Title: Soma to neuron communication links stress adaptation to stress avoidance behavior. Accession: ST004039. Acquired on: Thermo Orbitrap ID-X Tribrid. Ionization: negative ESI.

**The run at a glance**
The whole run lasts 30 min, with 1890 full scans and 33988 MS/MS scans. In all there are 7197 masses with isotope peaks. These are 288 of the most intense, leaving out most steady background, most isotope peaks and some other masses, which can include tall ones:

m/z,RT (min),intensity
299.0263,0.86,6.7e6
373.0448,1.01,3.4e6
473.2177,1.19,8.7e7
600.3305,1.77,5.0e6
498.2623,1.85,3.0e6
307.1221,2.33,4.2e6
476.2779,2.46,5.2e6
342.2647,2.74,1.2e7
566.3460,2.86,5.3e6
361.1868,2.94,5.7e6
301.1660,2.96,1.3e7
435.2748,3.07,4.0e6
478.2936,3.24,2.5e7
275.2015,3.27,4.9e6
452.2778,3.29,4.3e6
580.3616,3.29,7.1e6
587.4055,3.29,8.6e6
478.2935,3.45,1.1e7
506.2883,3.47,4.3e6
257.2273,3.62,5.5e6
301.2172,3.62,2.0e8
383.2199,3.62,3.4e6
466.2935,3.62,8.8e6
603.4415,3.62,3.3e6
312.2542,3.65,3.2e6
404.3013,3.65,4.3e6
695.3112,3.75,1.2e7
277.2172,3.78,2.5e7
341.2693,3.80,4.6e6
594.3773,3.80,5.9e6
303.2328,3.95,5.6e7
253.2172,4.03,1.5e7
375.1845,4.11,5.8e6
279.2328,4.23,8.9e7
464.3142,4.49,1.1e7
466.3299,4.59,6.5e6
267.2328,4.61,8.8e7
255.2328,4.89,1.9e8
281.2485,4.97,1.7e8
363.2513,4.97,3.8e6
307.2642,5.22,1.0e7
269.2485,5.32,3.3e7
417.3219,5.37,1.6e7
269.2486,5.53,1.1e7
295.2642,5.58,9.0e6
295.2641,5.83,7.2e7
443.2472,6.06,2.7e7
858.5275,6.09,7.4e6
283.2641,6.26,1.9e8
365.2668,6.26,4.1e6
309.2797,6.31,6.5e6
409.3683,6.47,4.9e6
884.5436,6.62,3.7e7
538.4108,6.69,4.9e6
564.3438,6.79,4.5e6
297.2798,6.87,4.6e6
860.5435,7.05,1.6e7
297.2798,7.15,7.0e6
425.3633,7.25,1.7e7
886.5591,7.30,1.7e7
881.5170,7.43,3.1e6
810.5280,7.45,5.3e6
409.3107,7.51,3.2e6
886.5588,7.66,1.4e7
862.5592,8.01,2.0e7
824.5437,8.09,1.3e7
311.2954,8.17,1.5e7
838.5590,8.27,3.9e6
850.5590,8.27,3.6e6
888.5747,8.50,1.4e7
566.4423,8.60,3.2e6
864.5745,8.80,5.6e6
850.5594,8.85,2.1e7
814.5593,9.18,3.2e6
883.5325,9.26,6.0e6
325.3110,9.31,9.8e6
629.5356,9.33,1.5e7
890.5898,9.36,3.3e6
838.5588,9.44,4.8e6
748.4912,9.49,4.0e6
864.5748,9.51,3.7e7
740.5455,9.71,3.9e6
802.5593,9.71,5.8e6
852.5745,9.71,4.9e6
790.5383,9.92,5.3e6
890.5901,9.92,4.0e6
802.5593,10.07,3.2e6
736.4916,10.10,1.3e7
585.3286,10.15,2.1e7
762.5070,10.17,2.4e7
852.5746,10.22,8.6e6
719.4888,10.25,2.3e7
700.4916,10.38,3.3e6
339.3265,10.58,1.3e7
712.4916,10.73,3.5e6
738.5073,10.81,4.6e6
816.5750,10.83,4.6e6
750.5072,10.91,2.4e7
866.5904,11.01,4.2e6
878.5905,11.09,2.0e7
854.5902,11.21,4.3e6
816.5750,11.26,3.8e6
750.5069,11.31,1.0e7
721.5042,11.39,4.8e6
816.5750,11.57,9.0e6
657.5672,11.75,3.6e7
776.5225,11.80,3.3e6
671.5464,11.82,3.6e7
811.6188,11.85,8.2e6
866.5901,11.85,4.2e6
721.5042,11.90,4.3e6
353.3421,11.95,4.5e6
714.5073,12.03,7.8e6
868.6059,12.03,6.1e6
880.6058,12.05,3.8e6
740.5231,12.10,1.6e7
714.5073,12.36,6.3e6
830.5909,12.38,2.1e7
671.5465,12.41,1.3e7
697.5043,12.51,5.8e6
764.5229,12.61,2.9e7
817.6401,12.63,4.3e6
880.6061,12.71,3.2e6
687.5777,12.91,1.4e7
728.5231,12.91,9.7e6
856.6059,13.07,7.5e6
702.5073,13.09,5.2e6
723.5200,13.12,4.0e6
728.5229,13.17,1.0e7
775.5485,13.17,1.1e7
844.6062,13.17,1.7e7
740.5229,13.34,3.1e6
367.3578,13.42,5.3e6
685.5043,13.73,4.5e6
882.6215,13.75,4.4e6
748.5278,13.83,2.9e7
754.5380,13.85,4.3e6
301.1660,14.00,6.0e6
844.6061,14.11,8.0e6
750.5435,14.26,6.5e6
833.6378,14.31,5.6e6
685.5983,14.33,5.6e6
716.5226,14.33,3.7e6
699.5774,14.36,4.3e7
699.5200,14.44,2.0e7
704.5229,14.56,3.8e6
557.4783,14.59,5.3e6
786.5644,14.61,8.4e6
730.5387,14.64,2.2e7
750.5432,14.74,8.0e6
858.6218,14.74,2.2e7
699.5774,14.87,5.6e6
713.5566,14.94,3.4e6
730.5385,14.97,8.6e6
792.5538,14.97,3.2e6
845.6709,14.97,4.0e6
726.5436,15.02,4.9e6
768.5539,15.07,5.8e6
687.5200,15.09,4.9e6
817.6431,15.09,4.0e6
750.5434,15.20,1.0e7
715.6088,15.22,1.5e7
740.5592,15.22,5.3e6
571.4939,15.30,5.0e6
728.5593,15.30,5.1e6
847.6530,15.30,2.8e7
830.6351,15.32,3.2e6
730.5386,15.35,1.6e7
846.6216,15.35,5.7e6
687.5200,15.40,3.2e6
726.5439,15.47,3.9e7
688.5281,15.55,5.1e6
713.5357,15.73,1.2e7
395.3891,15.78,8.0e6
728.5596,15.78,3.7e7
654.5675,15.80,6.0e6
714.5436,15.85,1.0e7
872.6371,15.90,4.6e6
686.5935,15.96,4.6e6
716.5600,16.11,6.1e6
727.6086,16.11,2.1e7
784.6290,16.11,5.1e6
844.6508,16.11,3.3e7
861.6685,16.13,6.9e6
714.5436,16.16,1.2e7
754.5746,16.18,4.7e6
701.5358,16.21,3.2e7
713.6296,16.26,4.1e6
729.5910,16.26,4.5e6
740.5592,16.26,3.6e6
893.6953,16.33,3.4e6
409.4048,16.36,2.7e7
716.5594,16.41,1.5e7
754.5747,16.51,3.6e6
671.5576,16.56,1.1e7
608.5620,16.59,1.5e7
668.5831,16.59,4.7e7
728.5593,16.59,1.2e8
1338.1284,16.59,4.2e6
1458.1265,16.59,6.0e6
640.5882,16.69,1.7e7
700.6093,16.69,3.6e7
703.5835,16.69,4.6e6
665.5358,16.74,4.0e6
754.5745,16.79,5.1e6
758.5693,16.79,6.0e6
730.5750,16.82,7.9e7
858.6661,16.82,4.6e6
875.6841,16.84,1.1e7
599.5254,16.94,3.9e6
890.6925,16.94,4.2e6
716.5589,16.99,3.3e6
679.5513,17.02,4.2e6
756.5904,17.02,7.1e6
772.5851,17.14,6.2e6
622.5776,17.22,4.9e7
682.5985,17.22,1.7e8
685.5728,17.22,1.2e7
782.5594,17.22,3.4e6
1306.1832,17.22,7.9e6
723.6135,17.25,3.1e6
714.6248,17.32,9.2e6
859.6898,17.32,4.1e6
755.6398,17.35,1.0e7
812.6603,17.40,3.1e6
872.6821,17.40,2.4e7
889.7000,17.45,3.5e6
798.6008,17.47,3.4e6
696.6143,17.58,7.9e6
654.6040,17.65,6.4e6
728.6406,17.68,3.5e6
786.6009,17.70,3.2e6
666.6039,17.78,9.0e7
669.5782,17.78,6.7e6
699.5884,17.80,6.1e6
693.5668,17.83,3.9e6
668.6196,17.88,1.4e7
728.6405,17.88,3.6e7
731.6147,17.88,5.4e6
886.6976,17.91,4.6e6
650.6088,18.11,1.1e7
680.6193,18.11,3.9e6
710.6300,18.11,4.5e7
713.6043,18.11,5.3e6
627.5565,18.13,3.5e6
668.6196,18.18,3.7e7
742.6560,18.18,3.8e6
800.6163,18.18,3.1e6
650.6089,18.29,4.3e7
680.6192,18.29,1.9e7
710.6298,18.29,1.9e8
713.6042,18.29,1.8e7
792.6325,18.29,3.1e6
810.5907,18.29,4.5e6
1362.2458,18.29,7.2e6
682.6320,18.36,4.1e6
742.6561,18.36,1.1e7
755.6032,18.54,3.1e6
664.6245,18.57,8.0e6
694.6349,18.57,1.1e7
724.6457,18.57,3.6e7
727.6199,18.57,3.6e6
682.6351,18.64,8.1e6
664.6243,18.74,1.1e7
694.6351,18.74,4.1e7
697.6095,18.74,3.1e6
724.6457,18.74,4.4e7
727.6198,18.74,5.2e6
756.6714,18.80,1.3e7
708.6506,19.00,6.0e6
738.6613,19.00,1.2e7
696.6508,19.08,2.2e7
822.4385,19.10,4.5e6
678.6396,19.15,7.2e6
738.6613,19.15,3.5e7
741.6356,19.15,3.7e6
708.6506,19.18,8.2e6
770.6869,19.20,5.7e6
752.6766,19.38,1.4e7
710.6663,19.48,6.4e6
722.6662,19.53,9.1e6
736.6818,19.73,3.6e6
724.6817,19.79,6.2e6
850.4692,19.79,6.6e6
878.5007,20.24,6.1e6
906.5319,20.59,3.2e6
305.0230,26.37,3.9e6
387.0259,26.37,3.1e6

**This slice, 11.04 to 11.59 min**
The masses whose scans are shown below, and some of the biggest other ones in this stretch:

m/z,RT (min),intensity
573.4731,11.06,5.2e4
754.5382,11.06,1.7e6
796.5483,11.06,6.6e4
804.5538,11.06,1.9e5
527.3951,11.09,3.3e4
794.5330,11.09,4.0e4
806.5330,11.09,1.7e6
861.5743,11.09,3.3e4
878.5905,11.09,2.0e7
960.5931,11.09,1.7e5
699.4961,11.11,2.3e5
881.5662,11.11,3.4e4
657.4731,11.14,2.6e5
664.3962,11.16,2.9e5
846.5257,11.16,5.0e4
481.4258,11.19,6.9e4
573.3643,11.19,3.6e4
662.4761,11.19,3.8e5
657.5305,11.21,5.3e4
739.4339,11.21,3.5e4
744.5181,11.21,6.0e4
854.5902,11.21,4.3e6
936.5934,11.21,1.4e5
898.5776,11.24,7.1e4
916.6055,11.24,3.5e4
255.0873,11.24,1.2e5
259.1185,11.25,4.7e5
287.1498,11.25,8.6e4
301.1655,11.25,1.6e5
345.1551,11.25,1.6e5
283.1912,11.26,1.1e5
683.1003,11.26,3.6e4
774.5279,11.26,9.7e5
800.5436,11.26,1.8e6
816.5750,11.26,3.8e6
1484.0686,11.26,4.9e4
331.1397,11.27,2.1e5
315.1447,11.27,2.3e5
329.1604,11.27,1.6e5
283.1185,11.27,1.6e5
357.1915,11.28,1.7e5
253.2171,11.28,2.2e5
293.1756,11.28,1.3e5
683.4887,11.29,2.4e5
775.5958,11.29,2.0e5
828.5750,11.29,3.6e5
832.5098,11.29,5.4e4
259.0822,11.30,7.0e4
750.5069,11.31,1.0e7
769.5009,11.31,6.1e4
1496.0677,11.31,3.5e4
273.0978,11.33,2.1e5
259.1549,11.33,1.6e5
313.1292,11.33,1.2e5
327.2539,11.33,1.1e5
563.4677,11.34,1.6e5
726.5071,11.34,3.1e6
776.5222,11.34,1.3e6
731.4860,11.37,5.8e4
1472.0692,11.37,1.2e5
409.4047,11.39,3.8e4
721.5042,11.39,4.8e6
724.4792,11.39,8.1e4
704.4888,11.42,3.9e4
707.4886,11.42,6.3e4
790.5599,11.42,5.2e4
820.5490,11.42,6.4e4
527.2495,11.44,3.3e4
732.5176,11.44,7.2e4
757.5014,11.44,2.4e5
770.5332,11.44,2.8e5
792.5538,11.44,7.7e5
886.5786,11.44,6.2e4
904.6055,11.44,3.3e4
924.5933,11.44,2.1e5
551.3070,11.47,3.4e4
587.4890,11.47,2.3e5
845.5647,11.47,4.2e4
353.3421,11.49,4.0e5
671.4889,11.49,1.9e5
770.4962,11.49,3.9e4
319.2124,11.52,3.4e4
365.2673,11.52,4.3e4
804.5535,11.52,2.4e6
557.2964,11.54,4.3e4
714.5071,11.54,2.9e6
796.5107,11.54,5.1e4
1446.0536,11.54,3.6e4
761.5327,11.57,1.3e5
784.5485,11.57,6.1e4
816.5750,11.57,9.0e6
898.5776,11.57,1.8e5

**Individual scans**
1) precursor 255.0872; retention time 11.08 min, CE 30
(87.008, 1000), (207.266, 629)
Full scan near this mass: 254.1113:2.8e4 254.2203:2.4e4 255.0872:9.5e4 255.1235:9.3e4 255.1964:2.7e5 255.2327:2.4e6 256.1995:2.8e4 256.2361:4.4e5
Best ion formula, uncertain: C12H15O6-. This scan alone may not settle the call. The spectrum may be mixed.
Peak formulas, by exact mass:
- 87.008 C3H3O3- (C9H12O3 lost)

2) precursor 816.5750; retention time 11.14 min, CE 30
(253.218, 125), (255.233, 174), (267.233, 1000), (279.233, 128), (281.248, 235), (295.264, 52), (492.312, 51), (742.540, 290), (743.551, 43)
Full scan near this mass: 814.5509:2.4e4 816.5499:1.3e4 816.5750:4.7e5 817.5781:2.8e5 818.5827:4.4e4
Fragments are those of a phosphatidylcholine. Mass fits PC 17:1_17:1, C42H80NO8P, as [M+CH3COO]-.
Peak formulas, by exact mass:
- 253.218 C16H29O2-
- 255.233 C16H31O2-
- 267.233 C17H31O2-
- 279.233 C18H31O2-
- 281.248 C18H33O2-
- 295.264 C19H35O2-
- 742.540 C41H77NO8P- (C3H6O2 lost)

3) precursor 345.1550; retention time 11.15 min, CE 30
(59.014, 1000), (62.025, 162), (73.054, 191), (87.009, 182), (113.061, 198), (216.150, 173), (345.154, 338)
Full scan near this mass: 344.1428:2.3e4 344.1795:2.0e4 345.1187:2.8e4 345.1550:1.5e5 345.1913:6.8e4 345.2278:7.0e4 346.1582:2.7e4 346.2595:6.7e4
Ion formula C16H25O8-; adduct and structure open.
Peak formulas, by exact mass:
- 59.014 C2H3O2-
- 87.009 C3H3O3-
- 113.061 C6H9O2-
- 345.154 C16H25O8- precursor

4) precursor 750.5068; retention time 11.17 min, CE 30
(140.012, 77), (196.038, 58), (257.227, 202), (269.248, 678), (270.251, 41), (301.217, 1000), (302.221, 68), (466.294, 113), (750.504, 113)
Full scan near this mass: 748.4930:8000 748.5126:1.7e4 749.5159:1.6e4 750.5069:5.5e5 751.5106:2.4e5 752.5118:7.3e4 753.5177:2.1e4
PE 17:0_20:5, C42H74NO8P, [M-H]-; phosphatidylethanolamine by its class-specific fragments.
Peak formulas, by exact mass:
- 140.012 C2H7NO4P-
- 196.038 C5H11NO5P-
- 257.227 C19H29-
- 269.248 C17H33O2-
- 301.217 C20H29O2-
- 466.294 C22H45NO7P-
- 750.504 C42H73NO8P- precursor

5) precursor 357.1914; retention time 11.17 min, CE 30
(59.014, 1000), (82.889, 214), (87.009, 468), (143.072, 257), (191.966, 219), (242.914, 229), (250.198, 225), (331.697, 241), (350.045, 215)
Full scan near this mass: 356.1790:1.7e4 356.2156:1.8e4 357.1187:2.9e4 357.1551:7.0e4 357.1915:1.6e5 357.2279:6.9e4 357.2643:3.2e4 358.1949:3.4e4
Best ion formula, uncertain: C18H29O7-. The spectrum may be mixed.
Peak formulas, by exact mass:
- 59.014 C2H3O2-
- 87.009 C3H3O3-
- 143.072 C7H11O3-

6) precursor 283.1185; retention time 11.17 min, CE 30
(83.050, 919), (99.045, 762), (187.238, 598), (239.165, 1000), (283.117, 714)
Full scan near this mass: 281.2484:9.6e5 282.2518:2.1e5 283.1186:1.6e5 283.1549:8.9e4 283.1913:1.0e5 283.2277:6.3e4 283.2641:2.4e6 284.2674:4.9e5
Ion formula C14H19O6-; adduct and structure open. This scan alone may not settle the call. The spectrum may be mixed.
Peak formulas, by exact mass:
- 83.050 C5H7O-
- 99.045 C5H7O2- (C9H12O4 lost)
- 283.117 C14H19O6- precursor

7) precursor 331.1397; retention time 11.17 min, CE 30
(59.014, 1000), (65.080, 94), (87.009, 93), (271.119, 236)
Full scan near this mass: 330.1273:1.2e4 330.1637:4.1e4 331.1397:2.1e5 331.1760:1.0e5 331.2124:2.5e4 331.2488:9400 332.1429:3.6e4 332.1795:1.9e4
Ion formula C15H23O8-; adduct and structure open.
Peak formulas, by exact mass:
- 59.014 C2H3O2-
- 87.009 C3H3O3-
- 271.119 C13H19O6- (C2H4O2 lost)

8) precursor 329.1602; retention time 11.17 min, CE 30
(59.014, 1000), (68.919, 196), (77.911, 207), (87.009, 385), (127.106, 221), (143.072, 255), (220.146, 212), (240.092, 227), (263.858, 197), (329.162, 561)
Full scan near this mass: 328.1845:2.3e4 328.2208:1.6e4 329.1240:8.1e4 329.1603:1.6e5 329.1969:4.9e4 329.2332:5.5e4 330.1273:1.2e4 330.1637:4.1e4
Best ion formula, uncertain: C16H25O7-. This scan alone may not settle the call. The spectrum may be mixed.
Peak formulas, by exact mass:
- 59.014 C2H3O2-
- 87.009 C3H3O3-
- 143.072 C7H11O3- (C9H14O4 lost)
- 220.146 C14H20O2-•
- 329.162 C16H25O7- precursor

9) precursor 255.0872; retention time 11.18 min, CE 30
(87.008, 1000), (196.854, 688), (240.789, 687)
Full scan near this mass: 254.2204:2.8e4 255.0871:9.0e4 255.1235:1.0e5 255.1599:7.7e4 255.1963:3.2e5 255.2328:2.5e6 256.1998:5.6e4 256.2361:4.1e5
Ion formula C12H15O6-; adduct and structure open. The spectrum may be mixed.

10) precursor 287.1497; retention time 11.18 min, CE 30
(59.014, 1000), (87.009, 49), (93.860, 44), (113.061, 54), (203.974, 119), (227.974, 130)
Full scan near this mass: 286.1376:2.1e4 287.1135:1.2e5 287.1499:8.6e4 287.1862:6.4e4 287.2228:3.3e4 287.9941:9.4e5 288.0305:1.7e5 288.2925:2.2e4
Best ion formula, uncertain: C14H23O6-. The spectrum may be mixed.
Peak formulas, by exact mass:
- 59.014 C2H3O2-
- 87.009 C3H3O3-
- 113.061 C6H9O2- (C8H14O4 lost)

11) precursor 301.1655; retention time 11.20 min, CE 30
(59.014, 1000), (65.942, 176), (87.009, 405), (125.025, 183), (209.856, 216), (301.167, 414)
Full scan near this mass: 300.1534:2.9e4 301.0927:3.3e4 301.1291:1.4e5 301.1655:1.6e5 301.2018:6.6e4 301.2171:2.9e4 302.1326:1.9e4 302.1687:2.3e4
Ion formula C15H25O6-; adduct and structure open.
Peak formulas, by exact mass:
- 59.014 C2H3O2-
- 87.009 C3H3O3-
- 125.025 C6H5O3- (C9H20O3 lost)
- 301.167 C15H25O6- precursor

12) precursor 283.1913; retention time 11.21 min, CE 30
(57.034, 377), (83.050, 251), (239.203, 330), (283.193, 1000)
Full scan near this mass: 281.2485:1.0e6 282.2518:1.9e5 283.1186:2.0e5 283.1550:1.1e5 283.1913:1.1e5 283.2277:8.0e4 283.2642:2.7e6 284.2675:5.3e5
Ion formula C16H27O4-; adduct and structure open.
Peak formulas, by exact mass:
- 57.034 C3H5O-
- 83.050 C5H7O-
- 283.193 C16H27O4- precursor

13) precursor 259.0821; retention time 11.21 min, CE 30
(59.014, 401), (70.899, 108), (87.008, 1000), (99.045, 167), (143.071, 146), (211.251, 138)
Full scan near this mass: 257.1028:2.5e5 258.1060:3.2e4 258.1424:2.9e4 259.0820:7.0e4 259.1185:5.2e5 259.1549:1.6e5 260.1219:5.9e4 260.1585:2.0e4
Ion formula C11H15O7-; adduct and structure open.
Peak formulas, by exact mass:
- 59.014 C2H3O2-
- 87.008 C3H3O3- (C8H12O4 lost)
- 99.045 C5H7O2- (C6H8O5 lost)
- 143.071 C7H11O3- (C4H4O4 lost)

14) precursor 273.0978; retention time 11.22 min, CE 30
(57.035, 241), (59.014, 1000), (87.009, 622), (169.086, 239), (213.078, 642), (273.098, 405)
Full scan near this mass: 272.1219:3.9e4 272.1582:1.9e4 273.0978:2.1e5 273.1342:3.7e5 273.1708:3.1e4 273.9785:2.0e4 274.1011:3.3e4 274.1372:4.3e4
Ion formula C12H17O7-; adduct and structure open.
Peak formulas, by exact mass:
- 57.035 C3H5O-
- 59.014 C2H3O2-
- 87.009 C3H3O3- (C9H14O4 lost)
- 169.086 C9H13O3- (C3H4O4 lost)
- 273.098 C12H17O7- precursor

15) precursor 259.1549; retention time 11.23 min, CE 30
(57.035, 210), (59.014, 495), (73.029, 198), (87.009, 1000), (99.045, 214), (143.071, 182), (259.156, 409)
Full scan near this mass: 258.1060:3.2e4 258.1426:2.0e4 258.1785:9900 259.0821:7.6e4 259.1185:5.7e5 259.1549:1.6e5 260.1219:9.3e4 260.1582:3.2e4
Ion formula C13H23O5-; adduct and structure open.
Peak formulas, by exact mass:
- 57.035 C3H5O-
- 59.014 C2H3O2-
- 73.029 C3H5O2- (C10H18O3 lost)
- 87.009 C3H3O3- (C10H20O2 lost)
- 99.045 C5H7O2- (C8H16O3 lost)
- 143.071 C7H11O3- (C6H12O2 lost)
- 259.156 C13H23O5- precursor

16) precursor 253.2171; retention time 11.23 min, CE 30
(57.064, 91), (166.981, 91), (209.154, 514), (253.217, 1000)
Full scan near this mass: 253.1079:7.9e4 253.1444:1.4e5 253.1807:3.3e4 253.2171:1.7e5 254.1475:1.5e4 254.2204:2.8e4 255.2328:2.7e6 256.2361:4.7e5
Ion formula C16H29O2-; adduct and structure open. Possibly formed in the source.
Peak formulas, by exact mass:
- 209.154 C13H21O2- (C3H8 lost)
- 253.217 C16H29O2- precursor

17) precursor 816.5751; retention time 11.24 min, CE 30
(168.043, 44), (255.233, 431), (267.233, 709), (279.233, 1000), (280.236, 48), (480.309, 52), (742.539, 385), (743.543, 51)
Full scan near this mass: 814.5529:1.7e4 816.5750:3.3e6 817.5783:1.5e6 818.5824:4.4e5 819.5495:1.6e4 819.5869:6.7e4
Fragments are those of a phosphatidylcholine. Mass fits PC 34:2, C42H80NO8P, as [M+CH3COO]-. Sum composition; the individual chains are not resolved.
Peak formulas, by exact mass:
- 168.043 C4H11NO4P-
- 255.233 C16H31O2-
- 267.233 C17H31O2-
- 279.233 C18H31O2-
- 480.309 C23H47NO7P-
- 742.539 C41H77NO8P- (C3H6O2 lost)

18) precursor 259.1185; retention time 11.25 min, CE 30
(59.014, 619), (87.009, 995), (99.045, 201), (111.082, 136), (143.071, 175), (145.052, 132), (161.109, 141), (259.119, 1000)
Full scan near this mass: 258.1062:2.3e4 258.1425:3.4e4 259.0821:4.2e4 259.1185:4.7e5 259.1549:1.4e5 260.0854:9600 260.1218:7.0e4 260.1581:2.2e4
Ion formula C12H19O6-; adduct and structure open.
Peak formulas, by exact mass:
- 59.014 C2H3O2-
- 87.009 C3H3O3- (C9H16O3 lost)
- 99.045 C5H7O2- (C7H12O4 lost)
- 111.082 C7H11O- (C5H8O5 lost)
- 143.071 C7H11O3- (C5H8O3 lost)
- 259.119 C12H19O6- precursor

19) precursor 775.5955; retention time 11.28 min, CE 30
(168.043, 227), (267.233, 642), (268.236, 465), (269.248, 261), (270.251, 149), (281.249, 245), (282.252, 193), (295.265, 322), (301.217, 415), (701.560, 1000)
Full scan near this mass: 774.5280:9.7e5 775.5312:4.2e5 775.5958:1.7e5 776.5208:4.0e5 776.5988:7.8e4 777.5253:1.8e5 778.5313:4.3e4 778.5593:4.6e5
[M+CH3COO]- of SM 35:1;O2, C40H81N2O6P.
Peak formulas, by exact mass:
- 168.043 C4H11NO4P-
- 267.233 C17H31O2-
- 269.248 C17H33O2-
- 281.249 C18H33O2-
- 295.265 C19H35O2-
- 301.217 C20H29O2-
- 701.560 C39H78N2O6P- (C3H6O2 lost)

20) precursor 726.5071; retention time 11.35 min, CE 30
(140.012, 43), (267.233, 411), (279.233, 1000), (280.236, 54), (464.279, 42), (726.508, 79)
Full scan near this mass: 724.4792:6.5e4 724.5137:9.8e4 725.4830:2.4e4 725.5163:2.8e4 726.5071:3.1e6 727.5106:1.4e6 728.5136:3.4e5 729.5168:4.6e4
Fragments are those of a phosphatidylethanolamine. Mass fits PE 17:1_18:2, C40H74NO8P, as [M-H]-. Chain lengths come from the fragments; sn-positions and double-bond positions are open.
Peak formulas, by exact mass:
- 140.012 C2H7NO4P-
- 267.233 C17H31O2-
- 279.233 C18H31O2-
- 464.279 C22H43NO7P-
- 726.508 C40H73NO8P- precursor

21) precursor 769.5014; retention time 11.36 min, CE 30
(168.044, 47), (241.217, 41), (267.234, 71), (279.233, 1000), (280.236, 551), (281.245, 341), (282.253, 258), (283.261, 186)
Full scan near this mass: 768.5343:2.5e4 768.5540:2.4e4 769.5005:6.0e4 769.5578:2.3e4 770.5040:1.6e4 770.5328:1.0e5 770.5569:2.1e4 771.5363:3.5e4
C42H74O10P-; most likely C42H75O10P as [M-H]-. No structure assigned. Some main peaks are unassigned, so the spectrum may be mixed.

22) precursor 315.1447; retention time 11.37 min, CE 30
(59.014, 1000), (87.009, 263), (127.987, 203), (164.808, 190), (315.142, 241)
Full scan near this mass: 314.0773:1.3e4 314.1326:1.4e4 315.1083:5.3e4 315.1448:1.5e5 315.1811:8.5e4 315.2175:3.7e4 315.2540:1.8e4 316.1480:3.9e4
Best ion formula, uncertain: C15H23O7-. This scan alone may not settle the call. The spectrum may be mixed.
Peak formulas, by exact mass:
- 59.014 C2H3O2-
- 87.009 C3H3O3-
- 315.142 C15H23O7- precursor

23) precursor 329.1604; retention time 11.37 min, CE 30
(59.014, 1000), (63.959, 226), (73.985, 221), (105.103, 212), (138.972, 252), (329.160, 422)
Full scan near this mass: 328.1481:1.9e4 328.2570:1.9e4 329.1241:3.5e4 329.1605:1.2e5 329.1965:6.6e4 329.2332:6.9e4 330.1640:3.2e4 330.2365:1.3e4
Best ion formula, uncertain: C16H25O7-. This scan alone may not settle the call. The spectrum may be mixed.
Peak formulas, by exact mass:
- 59.014 C2H3O2-
- 329.160 C16H25O7- precursor

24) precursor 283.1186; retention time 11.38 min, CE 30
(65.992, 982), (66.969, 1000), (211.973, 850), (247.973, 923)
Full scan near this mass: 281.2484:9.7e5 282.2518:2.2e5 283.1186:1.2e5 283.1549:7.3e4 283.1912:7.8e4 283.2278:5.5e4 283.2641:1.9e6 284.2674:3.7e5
Best ion formula, uncertain: C14H19O6-. This scan alone may not settle the call. The spectrum may be mixed.

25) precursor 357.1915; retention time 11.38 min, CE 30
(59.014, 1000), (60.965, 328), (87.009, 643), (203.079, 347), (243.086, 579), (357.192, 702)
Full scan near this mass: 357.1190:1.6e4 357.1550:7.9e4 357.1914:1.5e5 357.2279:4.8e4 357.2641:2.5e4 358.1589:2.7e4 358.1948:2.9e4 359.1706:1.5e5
Best ion formula, uncertain: C18H29O7-. The spectrum may be mixed.
Peak formulas, by exact mass:
- 59.014 C2H3O2-
- 87.009 C3H3O3-
- 357.192 C18H29O7- precursor

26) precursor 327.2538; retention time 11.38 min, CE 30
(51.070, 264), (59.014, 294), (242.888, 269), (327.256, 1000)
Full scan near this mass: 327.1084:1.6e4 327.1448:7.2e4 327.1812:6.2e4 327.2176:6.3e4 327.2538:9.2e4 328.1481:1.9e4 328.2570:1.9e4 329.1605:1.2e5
Ion formula C19H35O4-; adduct and structure open. The spectrum may be mixed.

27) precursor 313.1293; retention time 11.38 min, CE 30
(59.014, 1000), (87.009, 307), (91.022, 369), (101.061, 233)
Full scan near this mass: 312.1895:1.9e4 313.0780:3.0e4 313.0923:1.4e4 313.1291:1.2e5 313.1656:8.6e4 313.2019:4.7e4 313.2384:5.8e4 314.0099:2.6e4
Best ion formula, uncertain: C15H21O7-. This scan alone may not settle the call. The spectrum may be mixed.
Peak formulas, by exact mass:
- 59.014 C2H3O2-
- 87.009 C3H3O3-
- 101.061 C5H9O2-

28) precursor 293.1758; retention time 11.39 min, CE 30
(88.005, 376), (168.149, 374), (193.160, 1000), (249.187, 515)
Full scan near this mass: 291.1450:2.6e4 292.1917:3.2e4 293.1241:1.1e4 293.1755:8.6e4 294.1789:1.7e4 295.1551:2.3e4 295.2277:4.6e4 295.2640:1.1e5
C17H25O4-; most likely C17H26O4 as [M-H]-. No structure assigned.
Peak formulas, by exact mass:
- 193.160 C13H21O- (C4H4O3 lost)
- 249.187 C16H25O2- (CO2 lost)

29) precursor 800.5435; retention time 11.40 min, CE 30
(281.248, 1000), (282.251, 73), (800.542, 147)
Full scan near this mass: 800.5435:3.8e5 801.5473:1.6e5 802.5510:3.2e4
Probably PS 37:2, C43H80NO10P, as [M-H]-.
Peak formulas, by exact mass:
- 281.248 C18H33O2-
- 800.542 C43H79NO10P- precursor

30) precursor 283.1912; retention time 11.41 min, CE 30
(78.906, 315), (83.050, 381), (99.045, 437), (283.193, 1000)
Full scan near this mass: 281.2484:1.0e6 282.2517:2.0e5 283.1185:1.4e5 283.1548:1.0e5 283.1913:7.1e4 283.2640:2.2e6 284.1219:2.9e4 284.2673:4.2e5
Ion formula C16H27O4-; adduct and structure open.
Peak formulas, by exact mass:
- 83.050 C5H7O-
- 99.045 C5H7O2- (C11H20O2 lost)
- 283.193 C16H27O4- precursor

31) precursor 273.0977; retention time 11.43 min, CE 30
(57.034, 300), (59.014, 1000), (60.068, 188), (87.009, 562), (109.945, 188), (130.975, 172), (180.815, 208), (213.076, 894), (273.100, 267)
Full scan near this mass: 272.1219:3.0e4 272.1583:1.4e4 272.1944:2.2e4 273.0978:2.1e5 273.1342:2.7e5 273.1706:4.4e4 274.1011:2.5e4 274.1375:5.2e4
Ion formula C12H17O7-; adduct and structure open.
Peak formulas, by exact mass:
- 57.034 C3H5O-
- 59.014 C2H3O2-
- 87.009 C3H3O3- (C9H14O4 lost)
- 213.076 C10H13O5- (C2H4O2 lost)
- 273.100 C12H17O7- precursor

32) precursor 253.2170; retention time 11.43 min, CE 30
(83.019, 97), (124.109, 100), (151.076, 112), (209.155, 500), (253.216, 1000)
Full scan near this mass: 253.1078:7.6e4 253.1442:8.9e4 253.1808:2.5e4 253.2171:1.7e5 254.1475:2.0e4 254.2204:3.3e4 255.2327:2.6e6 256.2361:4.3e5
Ion formula C16H29O2-; adduct and structure open. Possibly formed in the source.
Peak formulas, by exact mass:
- 209.155 C13H21O2- (C3H8 lost)
- 253.216 C16H29O2- precursor

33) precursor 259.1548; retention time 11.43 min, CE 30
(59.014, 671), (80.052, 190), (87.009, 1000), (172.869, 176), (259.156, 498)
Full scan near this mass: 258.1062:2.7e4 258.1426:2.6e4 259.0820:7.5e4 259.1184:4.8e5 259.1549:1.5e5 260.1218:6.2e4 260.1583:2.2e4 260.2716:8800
Ion formula C13H23O5-; adduct and structure open.
Peak formulas, by exact mass:
- 59.014 C2H3O2-
- 87.009 C3H3O3- (C10H20O2 lost)
- 259.156 C13H23O5- precursor
Structure candidates for C12H22O3 [M+HCOO]-, most likely first:
- CCCCCCC1CC(OC(C)=O)CO1: 0.19
- 3-hydroxy-5-dodecanolide, CCCCCCCC1CC(O)CC(=O)O1: 0.03
- 4-hydroxy-5-octyloxolan-2-one, CCCCCCCCC1OC(=O)CC1O: 0.03
- not listed: 0.75

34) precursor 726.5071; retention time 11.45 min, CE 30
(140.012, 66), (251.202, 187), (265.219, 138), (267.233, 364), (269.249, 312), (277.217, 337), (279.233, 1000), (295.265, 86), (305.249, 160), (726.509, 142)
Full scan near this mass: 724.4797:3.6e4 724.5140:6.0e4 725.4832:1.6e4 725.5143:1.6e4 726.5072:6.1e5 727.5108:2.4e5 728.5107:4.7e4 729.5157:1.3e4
Level 3: PE 35:3 | C40H74NO8P | [M-H]-. Sum composition; the individual chains are not resolved.
Peak formulas, by exact mass:
- 140.012 C2H7NO4P-
- 251.202 C16H27O2-
- 267.233 C17H31O2-
- 269.249 C17H33O2-
- 277.217 C18H29O2-
- 279.233 C18H31O2-
- 305.249 C20H33O2-
- 726.509 C40H73NO8P- precursor

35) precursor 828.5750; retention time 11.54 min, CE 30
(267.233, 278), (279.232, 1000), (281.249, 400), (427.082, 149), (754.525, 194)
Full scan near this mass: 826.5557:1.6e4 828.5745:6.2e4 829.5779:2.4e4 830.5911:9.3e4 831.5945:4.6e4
C45H83NO10P-; most likely C44H82NO8P as [M+HCOO]-. No structure assigned. Class: Glycerophospholipids.
Peak formulas, by exact mass:
- 267.233 C17H31O2-
- 279.232 C18H31O2-
- 281.249 C18H33O2-

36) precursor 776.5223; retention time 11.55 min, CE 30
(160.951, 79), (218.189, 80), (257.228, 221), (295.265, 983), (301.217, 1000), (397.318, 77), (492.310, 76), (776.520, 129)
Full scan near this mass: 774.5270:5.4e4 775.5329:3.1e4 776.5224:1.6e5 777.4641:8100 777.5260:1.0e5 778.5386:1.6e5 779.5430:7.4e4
Best ion formula, uncertain: C44H75NO8P-.
Peak formulas, by exact mass:
- 257.228 C19H29-
- 295.265 C19H35O2-
- 301.217 C20H29O2-
- 492.310 C24H47NO7P-
- 776.520 C44H75NO8P- precursor

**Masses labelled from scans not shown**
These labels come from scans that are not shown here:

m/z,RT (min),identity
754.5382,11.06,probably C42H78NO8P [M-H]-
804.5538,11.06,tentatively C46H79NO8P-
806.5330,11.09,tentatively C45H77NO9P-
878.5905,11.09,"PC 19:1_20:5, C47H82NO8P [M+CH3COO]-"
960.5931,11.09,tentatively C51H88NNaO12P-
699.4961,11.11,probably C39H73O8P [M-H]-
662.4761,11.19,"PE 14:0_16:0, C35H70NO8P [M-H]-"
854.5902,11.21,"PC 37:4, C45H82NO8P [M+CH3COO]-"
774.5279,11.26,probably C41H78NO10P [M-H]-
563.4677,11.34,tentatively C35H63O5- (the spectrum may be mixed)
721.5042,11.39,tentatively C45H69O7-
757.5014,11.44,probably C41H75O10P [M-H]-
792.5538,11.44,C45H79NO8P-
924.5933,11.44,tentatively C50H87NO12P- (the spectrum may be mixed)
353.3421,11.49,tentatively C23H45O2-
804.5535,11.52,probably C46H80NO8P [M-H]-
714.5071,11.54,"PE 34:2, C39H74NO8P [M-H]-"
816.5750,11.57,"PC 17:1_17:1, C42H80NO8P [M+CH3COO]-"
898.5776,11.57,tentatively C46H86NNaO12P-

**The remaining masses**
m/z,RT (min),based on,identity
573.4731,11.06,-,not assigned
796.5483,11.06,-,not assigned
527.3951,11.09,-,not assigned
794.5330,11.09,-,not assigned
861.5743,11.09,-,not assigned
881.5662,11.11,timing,probably [M+NO3]- of the molecule that gives 878.5905 (PC 19:1_20:5)
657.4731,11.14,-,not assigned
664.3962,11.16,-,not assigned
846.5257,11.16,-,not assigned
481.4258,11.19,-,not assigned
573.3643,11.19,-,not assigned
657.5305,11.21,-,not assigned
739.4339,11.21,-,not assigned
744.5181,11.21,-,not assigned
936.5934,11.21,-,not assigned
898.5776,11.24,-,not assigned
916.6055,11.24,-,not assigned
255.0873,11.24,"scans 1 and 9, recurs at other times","tentatively C12H15O6- (the spectrum may be mixed) (perhaps background, or a peak's tail)"
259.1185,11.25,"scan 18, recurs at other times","C12H19O6- (perhaps background, or a peak's tail)"
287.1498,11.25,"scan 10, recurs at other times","tentatively C14H23O6- (the spectrum may be mixed) (perhaps background, or a peak's tail)"
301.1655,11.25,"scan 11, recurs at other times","C15H25O6- (perhaps background, or a peak's tail)"
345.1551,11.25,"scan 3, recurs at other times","C16H25O8- (perhaps background, or a peak's tail)"
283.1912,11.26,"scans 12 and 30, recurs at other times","C16H27O4- (perhaps background, or a peak's tail)"
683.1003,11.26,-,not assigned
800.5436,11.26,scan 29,"likely PS 37:2, C43H80NO10P [M-H]-"
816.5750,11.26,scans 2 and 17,"PC 17:1_17:1, C42H80NO8P [M+CH3COO]-"
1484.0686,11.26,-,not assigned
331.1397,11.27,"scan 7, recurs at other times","C15H23O8- (perhaps background, or a peak's tail)"
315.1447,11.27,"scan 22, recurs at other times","tentatively C15H23O7- (the spectrum may be mixed) (perhaps background, or a peak's tail)"
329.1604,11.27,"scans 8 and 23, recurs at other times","tentatively C16H25O7- (the spectrum may be mixed) (perhaps background, or a peak's tail)"
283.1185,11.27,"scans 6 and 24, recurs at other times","probably C14H19O6- (the spectrum may be mixed) (perhaps background, or a peak's tail)"
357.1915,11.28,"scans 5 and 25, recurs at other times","tentatively C18H29O7- (the spectrum may be mixed) (perhaps background, or a peak's tail)"
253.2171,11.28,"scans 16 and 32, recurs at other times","C16H29O2- (perhaps background, or a peak's tail)"
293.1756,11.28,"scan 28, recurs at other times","probably C17H26O4 [M-H]- (perhaps background, or a peak's tail)"
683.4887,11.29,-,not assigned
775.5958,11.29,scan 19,"SM 35:1;O2, C40H81N2O6P [M+CH3COO]-"
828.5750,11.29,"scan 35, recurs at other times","probably C44H82NO8P [M+HCOO]- (perhaps background, or a peak's tail)"
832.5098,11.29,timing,probably [M-H+CH3COONa]- of the molecule that gives 750.5069 (PE 17:0_20:5)
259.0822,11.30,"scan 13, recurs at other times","C11H15O7- (perhaps background, or a peak's tail)"
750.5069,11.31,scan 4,"PE 17:0_20:5, C42H74NO8P [M-H]-"
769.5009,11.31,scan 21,probably C42H75O10P [M-H]- (the spectrum may be mixed)
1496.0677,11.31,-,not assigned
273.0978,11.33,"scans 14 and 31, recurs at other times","C12H17O7- (perhaps background, or a peak's tail)"
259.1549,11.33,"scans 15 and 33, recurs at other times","C13H23O5- (perhaps background, or a peak's tail)"
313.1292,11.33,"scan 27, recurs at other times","tentatively C15H21O7- (the spectrum may be mixed) (perhaps background, or a peak's tail)"
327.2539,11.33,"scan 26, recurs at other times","probably C19H35O4- (the spectrum may be mixed) (perhaps background, or a peak's tail)"
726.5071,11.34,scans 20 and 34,"PE 17:1_18:2, C40H74NO8P [M-H]-"
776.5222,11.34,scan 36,tentatively C44H75NO8P-
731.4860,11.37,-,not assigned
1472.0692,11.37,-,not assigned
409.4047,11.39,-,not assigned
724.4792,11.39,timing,probably [M+NO3]- of the molecule that gives 721.5042 (tentatively C43H66O5)
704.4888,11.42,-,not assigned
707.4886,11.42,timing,probably [M+HCOO]- of the molecule that gives 721.5042 (tentatively C43H66O5)
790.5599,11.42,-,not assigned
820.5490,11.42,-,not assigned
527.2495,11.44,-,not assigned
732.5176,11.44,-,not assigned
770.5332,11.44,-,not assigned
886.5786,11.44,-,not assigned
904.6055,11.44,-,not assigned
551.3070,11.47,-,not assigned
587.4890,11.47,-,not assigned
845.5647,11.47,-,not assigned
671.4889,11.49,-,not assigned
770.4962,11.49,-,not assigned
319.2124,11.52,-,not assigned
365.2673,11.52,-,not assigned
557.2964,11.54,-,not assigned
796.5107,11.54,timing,probably [M-H+CH3COONa]- of the molecule that gives 714.5071 (PE 34:2)
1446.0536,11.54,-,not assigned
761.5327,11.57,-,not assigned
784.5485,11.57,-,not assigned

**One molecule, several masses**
- At 11.09 min, 2 masses probably come from one molecule, PC 19:1_20:5 (C47H82NO8P): 878.5905 [M+CH3COO]- and 881.5662 [M+NO3]-.
- At 11.31 min, 2 masses probably come from one molecule, PE 17:0_20:5 (C42H74NO8P): 750.5069 [M-H]- and 832.5098 [M-H+CH3COONa]-.
- At 11.39 min, 3 masses probably come from one molecule, C43H66O5: 721.5042 [M+CH3COO]-, 707.4886 [M+HCOO]- and 724.4792 [M+NO3]-.
- At 11.54 min, 2 masses probably come from one molecule, PE 34:2 (C39H74NO8P): 714.5071 [M-H]- and 796.5107 [M-H+CH3COONa]-.